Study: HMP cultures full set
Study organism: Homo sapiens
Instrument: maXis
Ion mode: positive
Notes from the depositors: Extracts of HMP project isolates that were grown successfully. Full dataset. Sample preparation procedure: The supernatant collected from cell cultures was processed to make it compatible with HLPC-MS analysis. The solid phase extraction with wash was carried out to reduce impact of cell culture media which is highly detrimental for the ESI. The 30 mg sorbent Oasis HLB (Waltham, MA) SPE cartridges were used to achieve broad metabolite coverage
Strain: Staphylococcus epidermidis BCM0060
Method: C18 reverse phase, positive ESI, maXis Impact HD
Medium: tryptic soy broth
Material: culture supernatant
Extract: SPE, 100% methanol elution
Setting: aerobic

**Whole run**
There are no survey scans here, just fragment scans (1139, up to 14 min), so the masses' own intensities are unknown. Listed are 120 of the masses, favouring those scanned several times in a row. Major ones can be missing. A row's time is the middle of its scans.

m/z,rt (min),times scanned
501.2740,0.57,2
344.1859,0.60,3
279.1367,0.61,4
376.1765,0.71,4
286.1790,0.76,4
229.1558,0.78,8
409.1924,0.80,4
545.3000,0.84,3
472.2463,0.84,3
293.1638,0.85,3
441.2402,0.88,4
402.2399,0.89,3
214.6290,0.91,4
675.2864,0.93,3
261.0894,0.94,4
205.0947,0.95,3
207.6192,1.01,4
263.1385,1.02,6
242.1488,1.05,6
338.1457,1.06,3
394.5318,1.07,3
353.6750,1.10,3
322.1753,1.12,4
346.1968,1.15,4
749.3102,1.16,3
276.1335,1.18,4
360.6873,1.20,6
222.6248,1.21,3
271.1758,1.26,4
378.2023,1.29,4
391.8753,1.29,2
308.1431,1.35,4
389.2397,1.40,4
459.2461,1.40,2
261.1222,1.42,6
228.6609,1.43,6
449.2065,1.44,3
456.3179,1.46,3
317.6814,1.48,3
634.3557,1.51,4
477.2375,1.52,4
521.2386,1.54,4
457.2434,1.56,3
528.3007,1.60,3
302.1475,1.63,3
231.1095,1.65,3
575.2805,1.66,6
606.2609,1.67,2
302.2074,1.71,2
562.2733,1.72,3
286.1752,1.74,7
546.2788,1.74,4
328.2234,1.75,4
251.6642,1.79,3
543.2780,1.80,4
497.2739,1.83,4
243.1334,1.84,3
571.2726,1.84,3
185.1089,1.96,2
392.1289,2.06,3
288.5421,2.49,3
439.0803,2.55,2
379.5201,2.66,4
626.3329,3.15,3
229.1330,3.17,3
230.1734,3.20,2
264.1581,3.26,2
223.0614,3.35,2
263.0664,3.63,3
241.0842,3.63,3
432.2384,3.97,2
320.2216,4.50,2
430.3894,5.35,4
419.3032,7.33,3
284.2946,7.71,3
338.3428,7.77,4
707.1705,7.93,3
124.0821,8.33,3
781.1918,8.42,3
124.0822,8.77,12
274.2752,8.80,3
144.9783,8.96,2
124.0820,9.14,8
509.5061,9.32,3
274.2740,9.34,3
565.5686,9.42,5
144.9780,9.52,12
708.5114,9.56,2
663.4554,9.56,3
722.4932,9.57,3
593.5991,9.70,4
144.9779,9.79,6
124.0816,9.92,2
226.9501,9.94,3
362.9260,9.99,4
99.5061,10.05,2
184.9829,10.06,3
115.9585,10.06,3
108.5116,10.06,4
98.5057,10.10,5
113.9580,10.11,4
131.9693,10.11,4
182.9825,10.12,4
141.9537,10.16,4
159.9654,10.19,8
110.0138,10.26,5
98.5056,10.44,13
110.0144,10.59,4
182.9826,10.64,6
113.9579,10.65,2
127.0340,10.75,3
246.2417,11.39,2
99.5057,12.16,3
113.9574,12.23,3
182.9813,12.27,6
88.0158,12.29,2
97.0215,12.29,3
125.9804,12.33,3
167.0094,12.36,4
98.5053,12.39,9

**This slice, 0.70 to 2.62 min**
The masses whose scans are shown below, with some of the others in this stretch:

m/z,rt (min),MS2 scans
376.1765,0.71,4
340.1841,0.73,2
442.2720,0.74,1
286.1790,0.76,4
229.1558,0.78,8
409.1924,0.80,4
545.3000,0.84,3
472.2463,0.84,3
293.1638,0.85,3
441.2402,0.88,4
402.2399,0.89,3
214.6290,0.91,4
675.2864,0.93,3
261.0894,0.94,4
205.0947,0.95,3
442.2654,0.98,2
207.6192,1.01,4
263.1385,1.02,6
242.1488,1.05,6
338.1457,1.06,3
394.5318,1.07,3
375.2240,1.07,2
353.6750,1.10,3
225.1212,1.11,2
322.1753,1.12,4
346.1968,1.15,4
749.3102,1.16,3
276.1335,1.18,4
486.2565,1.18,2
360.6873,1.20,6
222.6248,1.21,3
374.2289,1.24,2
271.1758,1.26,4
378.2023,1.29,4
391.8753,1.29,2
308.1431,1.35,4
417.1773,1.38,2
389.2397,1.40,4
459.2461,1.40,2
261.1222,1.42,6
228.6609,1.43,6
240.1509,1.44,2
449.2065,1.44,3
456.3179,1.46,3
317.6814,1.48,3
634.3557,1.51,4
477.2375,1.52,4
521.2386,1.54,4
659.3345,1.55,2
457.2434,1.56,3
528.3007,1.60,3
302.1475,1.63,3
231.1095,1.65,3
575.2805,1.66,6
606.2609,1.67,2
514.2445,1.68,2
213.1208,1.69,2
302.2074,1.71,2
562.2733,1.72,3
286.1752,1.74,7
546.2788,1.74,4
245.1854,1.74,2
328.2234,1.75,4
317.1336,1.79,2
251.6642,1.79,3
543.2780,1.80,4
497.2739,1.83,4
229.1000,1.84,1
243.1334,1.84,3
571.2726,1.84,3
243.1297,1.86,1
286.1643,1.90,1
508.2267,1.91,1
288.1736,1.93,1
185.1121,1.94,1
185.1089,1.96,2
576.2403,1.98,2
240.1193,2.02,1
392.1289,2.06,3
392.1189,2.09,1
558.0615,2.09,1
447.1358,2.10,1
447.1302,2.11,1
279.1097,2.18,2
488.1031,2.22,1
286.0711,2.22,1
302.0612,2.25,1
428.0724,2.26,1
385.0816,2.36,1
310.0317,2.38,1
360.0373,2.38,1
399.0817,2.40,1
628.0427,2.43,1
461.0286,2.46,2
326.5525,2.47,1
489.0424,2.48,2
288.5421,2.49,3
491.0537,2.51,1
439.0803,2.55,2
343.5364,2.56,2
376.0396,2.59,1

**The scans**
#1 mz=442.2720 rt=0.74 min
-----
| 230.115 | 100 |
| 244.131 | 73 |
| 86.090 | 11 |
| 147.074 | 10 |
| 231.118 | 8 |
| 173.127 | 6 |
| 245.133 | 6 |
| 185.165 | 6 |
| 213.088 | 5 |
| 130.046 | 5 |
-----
Tentative composition C25H36N3O4+. This spectrum alone may not be enough to confirm it.

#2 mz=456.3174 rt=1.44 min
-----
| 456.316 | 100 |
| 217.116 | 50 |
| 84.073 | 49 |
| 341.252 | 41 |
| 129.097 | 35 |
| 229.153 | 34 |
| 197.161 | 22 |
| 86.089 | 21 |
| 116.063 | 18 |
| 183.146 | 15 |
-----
Ion C22H42N5O5+, likely [M+H]+ of C22H41N5O5; structure open. (p = 0.71).
Fragment ions:
  116.063 C9H8+•
  229.153 C11H21N2O3+
  341.252 C17H33N4O3+
  456.316 C22H42N5O5+ (precursor)

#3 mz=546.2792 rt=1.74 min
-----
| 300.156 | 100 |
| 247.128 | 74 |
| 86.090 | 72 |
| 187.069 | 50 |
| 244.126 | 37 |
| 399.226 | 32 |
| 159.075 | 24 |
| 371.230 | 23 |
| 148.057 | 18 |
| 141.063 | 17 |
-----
Ion C23H40N5O10+, likely [M+H]+ of C23H39N5O10; structure open. This scan alone may not settle the call. (p = 0.78).
Fragment ions:
  187.069 C5H9N5O3+•
  244.126 C5H18N5O6+
  247.128 C10H19N2O5+

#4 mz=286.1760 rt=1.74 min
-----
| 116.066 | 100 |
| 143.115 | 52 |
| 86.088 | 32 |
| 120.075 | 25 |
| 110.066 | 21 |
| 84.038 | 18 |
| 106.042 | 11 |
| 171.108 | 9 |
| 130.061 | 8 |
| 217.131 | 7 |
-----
Ion C13H24N3O4+, likely [M+H]+ of C13H23N3O4; structure open. Some main peaks are unassigned, so the spectrum may be mixed.

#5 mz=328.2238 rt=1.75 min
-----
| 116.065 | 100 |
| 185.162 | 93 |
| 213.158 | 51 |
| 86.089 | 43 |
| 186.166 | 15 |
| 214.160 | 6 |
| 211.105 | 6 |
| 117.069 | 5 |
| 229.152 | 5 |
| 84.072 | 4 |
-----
Composition C16H30N3O4+; not identified further. This scan alone may not settle the call. Some main peaks are unassigned, so the spectrum may be mixed.

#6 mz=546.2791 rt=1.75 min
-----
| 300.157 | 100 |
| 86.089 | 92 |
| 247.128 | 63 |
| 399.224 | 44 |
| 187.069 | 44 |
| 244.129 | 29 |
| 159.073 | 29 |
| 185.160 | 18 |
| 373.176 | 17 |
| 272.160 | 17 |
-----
Ion C23H40N5O10+, likely [M+H]+ of C23H39N5O10; structure open. This scan alone may not settle the call. (p = 0.85).
Fragment ions:
  187.069 C5H9N5O3+•
  244.129 C10H18N3O4+
  247.128 C10H19N2O5+
  272.160 C12H22N3O4+
  373.176 C20H25N2O5+

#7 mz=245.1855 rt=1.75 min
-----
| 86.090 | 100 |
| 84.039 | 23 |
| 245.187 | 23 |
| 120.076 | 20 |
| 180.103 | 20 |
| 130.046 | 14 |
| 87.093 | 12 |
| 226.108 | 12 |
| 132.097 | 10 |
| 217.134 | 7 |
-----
Composition C12H25N2O3+; not identified further. This scan alone may not settle the call. Some main peaks are unassigned, so the spectrum may be mixed.

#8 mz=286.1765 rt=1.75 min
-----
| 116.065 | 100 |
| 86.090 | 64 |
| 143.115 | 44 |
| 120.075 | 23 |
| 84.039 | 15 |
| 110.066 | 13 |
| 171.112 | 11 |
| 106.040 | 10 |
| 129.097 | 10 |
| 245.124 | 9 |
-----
Tentative composition C13H24N3O4+. Some main peaks are unassigned, so the spectrum may be mixed.

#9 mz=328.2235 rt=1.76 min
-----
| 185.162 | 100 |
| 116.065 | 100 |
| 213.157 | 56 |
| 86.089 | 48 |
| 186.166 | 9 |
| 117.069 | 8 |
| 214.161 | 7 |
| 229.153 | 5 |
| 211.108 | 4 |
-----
Composition C16H30N3O4+; not identified further. This scan alone may not settle the call. Some main peaks are unassigned, so the spectrum may be mixed.

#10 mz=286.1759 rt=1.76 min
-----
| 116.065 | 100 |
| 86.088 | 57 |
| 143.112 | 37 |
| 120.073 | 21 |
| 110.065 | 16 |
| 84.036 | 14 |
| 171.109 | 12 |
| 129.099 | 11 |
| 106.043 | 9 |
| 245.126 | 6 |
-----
Tentative composition C13H24N3O4+. Some main peaks are unassigned, so the spectrum may be mixed.

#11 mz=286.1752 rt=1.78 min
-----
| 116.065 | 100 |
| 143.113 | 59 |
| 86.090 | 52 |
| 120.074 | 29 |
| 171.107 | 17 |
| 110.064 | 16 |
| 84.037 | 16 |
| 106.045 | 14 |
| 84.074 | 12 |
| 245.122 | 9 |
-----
Tentative composition C13H24N3O4+. Some main peaks are unassigned, so the spectrum may be mixed.

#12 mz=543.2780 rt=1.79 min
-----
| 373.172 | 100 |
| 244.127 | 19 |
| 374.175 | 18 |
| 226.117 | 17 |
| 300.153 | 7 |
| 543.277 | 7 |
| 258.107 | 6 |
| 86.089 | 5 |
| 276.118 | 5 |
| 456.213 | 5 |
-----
Ion C23H39N6O9+, likely [M+H]+ of C23H38N6O9; structure open. This scan alone may not settle the call. (p = 0.90).
Fragment ions:
  226.117 C10H16N3O3+
  258.107 C10H16N3O5+
  276.118 C10H18N3O6+
  543.277 C23H39N6O9+ (precursor)

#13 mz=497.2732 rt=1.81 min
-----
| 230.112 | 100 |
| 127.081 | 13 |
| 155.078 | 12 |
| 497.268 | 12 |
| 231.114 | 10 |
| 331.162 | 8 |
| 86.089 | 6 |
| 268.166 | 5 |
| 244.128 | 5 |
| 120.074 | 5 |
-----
[M+H]+ of C22H36N6O7; a weak lead is CCC(C)C(NC(=O)C1CCCN1C(=O)CN)C(=O)N1CCCC1C(=O)NC(CC(N)=O)C(=O)O or something close to it. (p = 0.51).
Candidates for C22H36N6O7 [M+H]+, with the chance of each:
  CCC(C)C(NC(=O)C1CCCN1C(=O)CN)C(=O)N1CCCC1C(=O)NC(CC(N)=O)C(=O)O (0.10)
  CCC(C)C(NC(=O)CNC(=O)C1CCCN1)C(=O)N1CCCC1C(=O)NC(CC(N)=O)C(=O)O (in silico) (0.03)
  none of these (0.87)
Fragment ions:
  244.128 C10H18N3O4+
  268.166 C13H22N3O3+
  497.268 C22H37N6O7+ (precursor)

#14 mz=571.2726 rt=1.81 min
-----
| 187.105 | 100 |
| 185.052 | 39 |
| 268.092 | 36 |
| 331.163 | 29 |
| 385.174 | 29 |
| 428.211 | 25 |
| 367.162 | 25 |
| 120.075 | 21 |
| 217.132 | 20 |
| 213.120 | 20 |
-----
Ion C24H39N6O10+, likely [M+H]+ of C24H38N6O10; structure open. This scan alone may not settle the call. (p = 0.74).
Fragment ions:
  213.120 C5H17N4O5+
  217.132 C13H17N2O+
  268.092 C11H14N3O5+
  331.163 C18H23N2O4+
  385.174 C21H25N2O5+
  428.211 C18H30N5O7+

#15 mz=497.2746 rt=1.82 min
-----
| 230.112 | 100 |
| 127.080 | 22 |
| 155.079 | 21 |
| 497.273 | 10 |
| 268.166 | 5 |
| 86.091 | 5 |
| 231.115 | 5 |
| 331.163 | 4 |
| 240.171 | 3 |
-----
[M+H]+ of C22H36N6O7; a weak lead is CCC(C)C(NC(=O)C1CCCN1C(=O)CN)C(=O)N1CCCC1C(=O)NC(CC(N)=O)C(=O)O or something close to it. (p = 0.51).
Candidates for C22H36N6O7 [M+H]+, with the chance of each:
  CCC(C)C(NC(=O)C1CCCN1C(=O)CN)C(=O)N1CCCC1C(=O)NC(CC(N)=O)C(=O)O (0.10)
  CCC(C)C(NC(=O)CNC(=O)C1CCCN1)C(=O)N1CCCC1C(=O)NC(CC(N)=O)C(=O)O (in silico) (0.03)
  none of these (0.87)
Fragment ions:
  155.079 C5H9N5O+•
  230.112 C9H16N3O4+
  268.166 C13H22N3O3+
  497.273 C22H37N6O7+ (precursor)

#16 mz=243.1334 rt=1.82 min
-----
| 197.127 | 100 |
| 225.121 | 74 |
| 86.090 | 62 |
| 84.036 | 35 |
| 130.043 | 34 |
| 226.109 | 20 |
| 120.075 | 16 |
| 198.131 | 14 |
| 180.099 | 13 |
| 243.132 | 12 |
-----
Composition C11H19N2O4+; not identified further. This scan alone may not settle the call.

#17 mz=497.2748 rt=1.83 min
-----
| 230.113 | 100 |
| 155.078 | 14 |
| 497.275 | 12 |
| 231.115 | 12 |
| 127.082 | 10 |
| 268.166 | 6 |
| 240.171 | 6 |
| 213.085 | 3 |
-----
[M+H]+ of C22H36N6O7; a weak lead is CCC(C)C(NC(=O)C1CCCN1C(=O)CN)C(=O)N1CCCC1C(=O)NC(CC(N)=O)C(=O)O or something close to it. (p = 0.52).
Fragment ions:
  230.113 C9H16N3O4+
  497.275 C22H37N6O7+ (precursor)

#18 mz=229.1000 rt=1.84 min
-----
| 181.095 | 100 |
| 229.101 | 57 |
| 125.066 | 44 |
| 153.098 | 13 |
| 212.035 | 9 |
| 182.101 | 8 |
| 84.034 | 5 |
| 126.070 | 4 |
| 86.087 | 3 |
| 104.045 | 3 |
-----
Tentative composition C10H17N2O2S+. This spectrum alone may not be enough to confirm it. (p = 0.80).
Candidates for C10H16N2O2S [M+H]+, with the chance of each:
  cyclo(methionylpropyl), CSCCC1NC(=O)C2CCCN2C1=O (0.25)
  none of these (0.75)
Fragment ions:
  181.095 C9H13N2O2+ (CH4S lost)
  229.101 C10H17N2O2S+ (precursor)

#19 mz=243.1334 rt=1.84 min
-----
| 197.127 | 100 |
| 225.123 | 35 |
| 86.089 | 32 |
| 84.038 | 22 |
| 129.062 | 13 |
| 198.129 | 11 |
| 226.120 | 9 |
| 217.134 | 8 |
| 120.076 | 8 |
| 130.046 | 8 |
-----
Ion C11H19N2O4+, likely [M+H]+ of C11H18N2O4; structure open. This scan alone may not settle the call. (p = 0.86).
Candidates for C11H18N2O4 [M+H]+, with the chance of each:
  PyroglutamylIsoleucine, CCC(C)C(NC(=O)C1CCC(=O)N1)C(=O)O (0.09)
  Pyroglutamylleucine, CC(C)CC(NC(=O)C1CCC(=O)N1)C(=O)O (0.05)
  none of these (0.86)
Fragment ions:
  197.127 C10H17N2O2+ (CH2O2 lost)
  225.123 C11H17N2O3+ (H2O lost)

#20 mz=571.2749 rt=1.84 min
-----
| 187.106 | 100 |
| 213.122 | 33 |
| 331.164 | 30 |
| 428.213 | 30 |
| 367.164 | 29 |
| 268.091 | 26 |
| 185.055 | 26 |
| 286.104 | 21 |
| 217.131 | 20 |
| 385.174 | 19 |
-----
Ion C24H39N6O10+, likely [M+H]+ of C24H38N6O10; structure open. This scan alone may not settle the call. (p = 0.74).
Fragment ions:
  185.055 C7H9N2O4+
  213.122 C10H17N2O3+
  268.091 C11H14N3O5+
  331.164 C18H23N2O4+
  367.164 C21H23N2O4+
  385.174 C21H25N2O5+
  428.213 C18H30N5O7+

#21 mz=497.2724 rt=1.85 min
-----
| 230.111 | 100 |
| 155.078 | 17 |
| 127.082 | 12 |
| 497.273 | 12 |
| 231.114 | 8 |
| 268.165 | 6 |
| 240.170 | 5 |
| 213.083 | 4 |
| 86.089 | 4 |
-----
[M+H]+ of C22H36N6O7; a weak lead is CCC(C)C(NC(=O)C1CCCN1C(=O)CN)C(=O)N1CCCC1C(=O)NC(CC(N)=O)C(=O)O or something close to it. (p = 0.52). Class: Polypeptides.
Fragment ions:
  240.170 C12H22N3O2+
  268.165 C13H22N3O3+
  497.273 C22H37N6O7+ (precursor)

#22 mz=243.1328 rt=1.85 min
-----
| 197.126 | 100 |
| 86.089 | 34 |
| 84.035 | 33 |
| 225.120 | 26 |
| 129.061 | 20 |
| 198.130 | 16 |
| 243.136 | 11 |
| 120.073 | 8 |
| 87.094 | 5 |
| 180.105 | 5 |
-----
Composition C11H19N2O4+; not identified further. This scan alone may not settle the call.

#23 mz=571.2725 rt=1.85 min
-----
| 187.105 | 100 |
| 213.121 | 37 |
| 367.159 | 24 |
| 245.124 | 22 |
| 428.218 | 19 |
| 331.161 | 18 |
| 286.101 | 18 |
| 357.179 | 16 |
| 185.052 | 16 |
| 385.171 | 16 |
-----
Ion C24H39N6O10+, likely [M+H]+ of C24H38N6O10; structure open. This scan alone may not settle the call. (p = 0.77).
Fragment ions:
  213.121 C8H15N5O2+•
  245.124 C9H17N4O4+
  357.179 C20H25N2O4+
  385.171 C16H25N4O7+
  428.218 C23H30N3O5+

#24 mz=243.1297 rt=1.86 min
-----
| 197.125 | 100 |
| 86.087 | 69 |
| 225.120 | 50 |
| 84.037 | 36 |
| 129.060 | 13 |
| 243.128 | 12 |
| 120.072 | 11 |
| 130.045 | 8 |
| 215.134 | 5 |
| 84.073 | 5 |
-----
Losses from the precursor: H2O to 225.120, CH2O2 to 197.125.

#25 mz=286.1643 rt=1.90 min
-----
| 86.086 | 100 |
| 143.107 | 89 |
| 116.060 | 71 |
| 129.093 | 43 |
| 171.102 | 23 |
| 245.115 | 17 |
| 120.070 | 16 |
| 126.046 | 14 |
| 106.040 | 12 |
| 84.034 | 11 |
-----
By mass alone: 143.107 C8H15O2+.

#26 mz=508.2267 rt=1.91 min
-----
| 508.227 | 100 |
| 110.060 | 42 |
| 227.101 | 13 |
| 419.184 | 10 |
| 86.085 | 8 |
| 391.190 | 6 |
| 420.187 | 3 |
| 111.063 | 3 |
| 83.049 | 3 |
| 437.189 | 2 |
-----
Tentative formulas, best first: C24H34N3O9+ 0.14.

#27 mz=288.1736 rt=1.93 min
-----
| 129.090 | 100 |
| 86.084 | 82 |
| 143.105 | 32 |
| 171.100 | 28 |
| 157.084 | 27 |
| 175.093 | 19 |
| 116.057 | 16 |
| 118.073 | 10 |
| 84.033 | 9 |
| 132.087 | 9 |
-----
Tentative formulas, best first: C13H26N3O2S+ 0.09.

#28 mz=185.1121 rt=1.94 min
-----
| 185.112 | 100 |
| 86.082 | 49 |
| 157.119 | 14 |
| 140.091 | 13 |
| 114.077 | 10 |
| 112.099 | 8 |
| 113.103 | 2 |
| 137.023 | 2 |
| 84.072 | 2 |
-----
Losses from the precursor: CH3NO to 140.091. By mass alone: 140.091 C5H10N5+.

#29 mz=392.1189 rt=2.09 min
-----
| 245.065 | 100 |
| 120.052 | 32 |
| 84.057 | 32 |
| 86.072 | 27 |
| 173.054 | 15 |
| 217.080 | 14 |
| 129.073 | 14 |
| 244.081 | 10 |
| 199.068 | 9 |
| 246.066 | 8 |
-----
By mass alone: 173.054 C6H9N2O4+. Tentative formulas, best first: C16H18N5O7+ 0.09.

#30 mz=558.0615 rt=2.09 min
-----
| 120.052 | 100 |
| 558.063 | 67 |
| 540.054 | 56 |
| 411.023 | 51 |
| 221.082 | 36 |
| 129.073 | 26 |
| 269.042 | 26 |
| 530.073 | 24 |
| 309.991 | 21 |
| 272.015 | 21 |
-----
Tentative formulas, best first: C21H18F2N3O11S+ 0.26.

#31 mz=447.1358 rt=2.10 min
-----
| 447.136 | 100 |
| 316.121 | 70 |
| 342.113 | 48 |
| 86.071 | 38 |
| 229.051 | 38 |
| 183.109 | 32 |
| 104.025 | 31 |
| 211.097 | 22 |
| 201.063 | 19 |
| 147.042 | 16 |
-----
Tentative formulas, best first: C16H23N4O11+ 0.23.

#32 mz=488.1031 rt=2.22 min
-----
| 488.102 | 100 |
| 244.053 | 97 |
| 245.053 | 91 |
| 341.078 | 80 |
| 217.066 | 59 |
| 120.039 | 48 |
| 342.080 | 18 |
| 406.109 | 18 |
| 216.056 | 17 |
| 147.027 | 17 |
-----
Ion C21H22N5O5S2+, likely [M+H]+ of C21H21N5O5S2; structure open. (p = 0.70).
Fragment ions:
  147.027 C5H7O5+
  341.078 C18H17N2OS2+
  488.102 C21H22N5O5S2+ (precursor)

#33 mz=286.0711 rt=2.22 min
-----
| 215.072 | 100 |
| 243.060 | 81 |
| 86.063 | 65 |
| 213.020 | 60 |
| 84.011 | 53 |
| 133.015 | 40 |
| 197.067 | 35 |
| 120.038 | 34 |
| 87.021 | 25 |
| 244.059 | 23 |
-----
Losses from the precursor: C2H2O to 244.059.

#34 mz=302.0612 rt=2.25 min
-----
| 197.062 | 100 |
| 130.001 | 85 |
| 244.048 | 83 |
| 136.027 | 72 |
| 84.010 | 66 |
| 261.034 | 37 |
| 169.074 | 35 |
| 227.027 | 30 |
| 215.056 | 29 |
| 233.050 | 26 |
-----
No annotation.

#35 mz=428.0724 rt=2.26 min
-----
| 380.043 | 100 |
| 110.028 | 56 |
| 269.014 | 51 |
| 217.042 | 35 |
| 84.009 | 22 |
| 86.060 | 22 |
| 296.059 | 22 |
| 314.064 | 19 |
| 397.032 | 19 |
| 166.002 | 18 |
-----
Losses from the precursor: CH5N to 397.032. By mass alone: 86.060 C4H8NO+, 84.009 C3H2NO2+.

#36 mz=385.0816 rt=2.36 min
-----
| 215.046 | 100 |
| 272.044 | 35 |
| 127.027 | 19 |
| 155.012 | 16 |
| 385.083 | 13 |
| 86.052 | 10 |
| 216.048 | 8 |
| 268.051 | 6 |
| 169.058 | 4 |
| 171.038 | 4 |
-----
Tentative formulas, best first: C17H16F3N2O3S+ 0.28.

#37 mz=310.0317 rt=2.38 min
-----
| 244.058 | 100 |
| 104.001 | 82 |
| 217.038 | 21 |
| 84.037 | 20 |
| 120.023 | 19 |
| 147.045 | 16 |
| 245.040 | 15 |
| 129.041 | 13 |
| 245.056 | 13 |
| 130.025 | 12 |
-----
Probably not a sample metabolite as such: calcium adduct ion, CaC8H13N3O6Na+. (p = 0.53)

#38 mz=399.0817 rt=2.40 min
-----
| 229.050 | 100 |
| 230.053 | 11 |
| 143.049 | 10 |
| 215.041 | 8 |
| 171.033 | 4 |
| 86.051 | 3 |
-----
Tentative formulas, best first: C20H19N2O3S2+ 0.09.

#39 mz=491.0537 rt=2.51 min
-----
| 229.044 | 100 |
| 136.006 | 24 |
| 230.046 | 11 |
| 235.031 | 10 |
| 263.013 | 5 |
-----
Tentative formulas, best first: C12H21N4O13P2+ 0.12.

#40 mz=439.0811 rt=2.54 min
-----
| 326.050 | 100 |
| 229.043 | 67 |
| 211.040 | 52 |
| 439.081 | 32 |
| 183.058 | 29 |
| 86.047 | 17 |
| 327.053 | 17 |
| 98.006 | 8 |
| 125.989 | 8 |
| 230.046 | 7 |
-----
Tentative formulas, best first: C18H19N2O9S+ 0.27.

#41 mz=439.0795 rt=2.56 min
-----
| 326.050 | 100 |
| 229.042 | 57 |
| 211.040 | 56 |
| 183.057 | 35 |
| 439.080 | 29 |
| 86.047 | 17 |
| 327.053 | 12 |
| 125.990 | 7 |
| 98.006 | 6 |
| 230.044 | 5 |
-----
Tentative formulas, best first: C18H19N2O9S+ 0.16.

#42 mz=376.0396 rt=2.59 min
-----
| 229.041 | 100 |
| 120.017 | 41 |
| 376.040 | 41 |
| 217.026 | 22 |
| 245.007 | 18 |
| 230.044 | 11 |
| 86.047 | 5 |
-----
Tentative formulas, best first: C16H11FN3O5S+ 0.46.

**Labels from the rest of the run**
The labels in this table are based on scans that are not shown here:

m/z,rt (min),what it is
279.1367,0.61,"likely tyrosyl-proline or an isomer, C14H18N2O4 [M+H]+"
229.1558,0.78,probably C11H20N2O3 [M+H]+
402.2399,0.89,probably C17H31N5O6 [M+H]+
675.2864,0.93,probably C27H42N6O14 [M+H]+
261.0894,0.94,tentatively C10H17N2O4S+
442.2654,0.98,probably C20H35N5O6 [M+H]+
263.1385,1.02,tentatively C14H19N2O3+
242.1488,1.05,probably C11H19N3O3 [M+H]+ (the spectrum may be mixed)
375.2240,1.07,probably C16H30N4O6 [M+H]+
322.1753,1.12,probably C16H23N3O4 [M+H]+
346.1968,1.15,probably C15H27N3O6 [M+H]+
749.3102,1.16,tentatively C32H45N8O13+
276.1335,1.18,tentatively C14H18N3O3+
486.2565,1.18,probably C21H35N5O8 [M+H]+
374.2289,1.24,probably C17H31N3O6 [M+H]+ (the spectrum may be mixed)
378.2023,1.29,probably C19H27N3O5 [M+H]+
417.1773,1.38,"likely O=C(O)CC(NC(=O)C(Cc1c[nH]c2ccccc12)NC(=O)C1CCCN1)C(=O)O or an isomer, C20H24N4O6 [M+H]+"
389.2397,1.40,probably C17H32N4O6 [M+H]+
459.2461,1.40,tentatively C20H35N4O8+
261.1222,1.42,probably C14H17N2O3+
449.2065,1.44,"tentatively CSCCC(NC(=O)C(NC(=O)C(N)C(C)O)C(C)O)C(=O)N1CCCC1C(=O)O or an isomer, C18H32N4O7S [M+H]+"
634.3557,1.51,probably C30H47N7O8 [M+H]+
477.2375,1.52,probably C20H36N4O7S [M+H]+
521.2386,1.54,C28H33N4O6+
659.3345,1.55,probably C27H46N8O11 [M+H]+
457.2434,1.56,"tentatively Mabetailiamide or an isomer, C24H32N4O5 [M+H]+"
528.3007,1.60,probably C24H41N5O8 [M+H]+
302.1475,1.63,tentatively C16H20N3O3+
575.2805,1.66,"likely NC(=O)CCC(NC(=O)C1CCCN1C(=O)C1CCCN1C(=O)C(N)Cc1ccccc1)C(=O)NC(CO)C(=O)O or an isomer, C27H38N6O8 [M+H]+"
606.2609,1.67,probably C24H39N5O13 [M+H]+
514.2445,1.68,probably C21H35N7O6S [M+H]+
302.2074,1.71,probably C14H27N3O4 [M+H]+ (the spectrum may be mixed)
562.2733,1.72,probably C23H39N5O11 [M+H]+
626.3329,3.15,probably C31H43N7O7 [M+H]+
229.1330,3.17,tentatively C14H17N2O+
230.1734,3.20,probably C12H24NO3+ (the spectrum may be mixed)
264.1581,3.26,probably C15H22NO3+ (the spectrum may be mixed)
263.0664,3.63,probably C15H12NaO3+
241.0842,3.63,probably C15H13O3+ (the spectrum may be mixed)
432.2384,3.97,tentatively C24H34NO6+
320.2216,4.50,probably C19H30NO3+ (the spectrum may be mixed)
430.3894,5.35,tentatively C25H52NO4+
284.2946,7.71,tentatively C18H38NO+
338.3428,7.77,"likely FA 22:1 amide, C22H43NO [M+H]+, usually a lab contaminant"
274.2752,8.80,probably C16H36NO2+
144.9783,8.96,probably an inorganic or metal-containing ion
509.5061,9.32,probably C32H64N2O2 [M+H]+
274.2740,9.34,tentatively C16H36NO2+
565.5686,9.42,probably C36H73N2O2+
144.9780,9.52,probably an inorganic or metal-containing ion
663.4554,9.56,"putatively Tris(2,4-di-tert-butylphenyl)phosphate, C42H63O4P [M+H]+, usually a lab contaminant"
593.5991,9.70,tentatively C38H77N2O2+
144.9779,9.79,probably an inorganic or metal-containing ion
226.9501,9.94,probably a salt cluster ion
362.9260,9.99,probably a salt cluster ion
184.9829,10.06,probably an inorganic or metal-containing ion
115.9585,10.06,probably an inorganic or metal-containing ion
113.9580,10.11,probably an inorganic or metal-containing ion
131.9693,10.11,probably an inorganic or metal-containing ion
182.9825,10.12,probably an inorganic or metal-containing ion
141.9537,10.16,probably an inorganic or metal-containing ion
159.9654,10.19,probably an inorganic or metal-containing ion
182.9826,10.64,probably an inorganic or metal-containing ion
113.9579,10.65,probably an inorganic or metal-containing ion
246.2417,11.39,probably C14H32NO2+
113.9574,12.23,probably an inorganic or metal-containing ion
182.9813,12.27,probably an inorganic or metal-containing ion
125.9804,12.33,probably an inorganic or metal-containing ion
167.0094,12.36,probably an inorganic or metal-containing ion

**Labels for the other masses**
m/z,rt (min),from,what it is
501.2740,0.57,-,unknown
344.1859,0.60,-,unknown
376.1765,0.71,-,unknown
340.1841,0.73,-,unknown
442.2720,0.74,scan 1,tentatively C25H36N3O4+
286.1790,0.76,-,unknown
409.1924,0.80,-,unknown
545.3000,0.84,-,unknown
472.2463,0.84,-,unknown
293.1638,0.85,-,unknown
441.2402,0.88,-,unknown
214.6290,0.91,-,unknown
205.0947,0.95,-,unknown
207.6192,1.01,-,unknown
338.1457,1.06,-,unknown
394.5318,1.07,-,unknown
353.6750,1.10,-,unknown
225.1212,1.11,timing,probably [M+H-NH3]+ of the molecule that gives 242.1488 (C11H19N3O3)
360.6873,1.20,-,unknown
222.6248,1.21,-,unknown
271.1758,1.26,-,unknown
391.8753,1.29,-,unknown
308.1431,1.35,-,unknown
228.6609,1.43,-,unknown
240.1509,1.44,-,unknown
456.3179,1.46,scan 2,probably C22H41N5O5 [M+H]+
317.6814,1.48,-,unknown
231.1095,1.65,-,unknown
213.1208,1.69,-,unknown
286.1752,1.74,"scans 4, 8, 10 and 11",probably C13H23N3O4 [M+H]+ (the spectrum may be mixed)
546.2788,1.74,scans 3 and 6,probably C23H39N5O10 [M+H]+
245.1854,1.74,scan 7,probably C12H25N2O3+ (the spectrum may be mixed)
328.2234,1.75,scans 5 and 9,probably C16H30N3O4+ (the spectrum may be mixed)
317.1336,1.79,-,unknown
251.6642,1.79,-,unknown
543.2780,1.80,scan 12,probably C23H38N6O9 [M+H]+
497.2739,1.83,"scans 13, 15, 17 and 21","tentatively CCC(C)C(NC(=O)C1CCCN1C(=O)CN)C(=O)N1CCCC1C(=O)NC(CC(N)=O)C(=O)O or an isomer, C22H36N6O7 [M+H]+"
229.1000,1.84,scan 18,tentatively C10H17N2O2S+
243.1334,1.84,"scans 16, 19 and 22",probably C11H18N2O4 [M+H]+
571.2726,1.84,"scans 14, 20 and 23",probably C24H38N6O10 [M+H]+
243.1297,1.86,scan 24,unknown
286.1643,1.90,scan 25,unknown
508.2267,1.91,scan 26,unknown
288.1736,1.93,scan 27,unknown
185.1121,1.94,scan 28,unknown
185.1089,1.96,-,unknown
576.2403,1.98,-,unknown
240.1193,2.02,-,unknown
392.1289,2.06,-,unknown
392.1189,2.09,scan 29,unknown
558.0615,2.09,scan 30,unknown
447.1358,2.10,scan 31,unknown
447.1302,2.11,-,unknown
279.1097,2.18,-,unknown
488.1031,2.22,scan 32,probably C21H21N5O5S2 [M+H]+
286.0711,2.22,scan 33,unknown
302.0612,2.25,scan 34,unknown
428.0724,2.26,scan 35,unknown
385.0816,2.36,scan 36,unknown
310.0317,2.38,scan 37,probably a calcium adduct ion
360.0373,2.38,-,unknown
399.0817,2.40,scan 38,unknown
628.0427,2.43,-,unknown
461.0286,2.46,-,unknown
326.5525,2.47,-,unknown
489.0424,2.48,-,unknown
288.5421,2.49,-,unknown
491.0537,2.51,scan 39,unknown
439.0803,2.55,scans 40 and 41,unknown
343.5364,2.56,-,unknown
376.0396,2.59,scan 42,unknown
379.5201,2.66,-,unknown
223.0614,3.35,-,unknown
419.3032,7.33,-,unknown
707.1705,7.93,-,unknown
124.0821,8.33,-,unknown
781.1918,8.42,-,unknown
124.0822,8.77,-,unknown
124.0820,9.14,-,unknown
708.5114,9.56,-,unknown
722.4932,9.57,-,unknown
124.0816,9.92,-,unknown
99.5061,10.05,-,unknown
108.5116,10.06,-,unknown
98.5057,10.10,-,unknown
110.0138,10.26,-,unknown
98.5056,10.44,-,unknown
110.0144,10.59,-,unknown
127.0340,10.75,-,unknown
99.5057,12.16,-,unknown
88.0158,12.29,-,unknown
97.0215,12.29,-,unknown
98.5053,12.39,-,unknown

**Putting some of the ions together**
- At 1.05 min, 2 masses probably come from one molecule, C11H19N3O3: 242.1488 [M+H]+ and 225.1212 [M+H-NH3]+.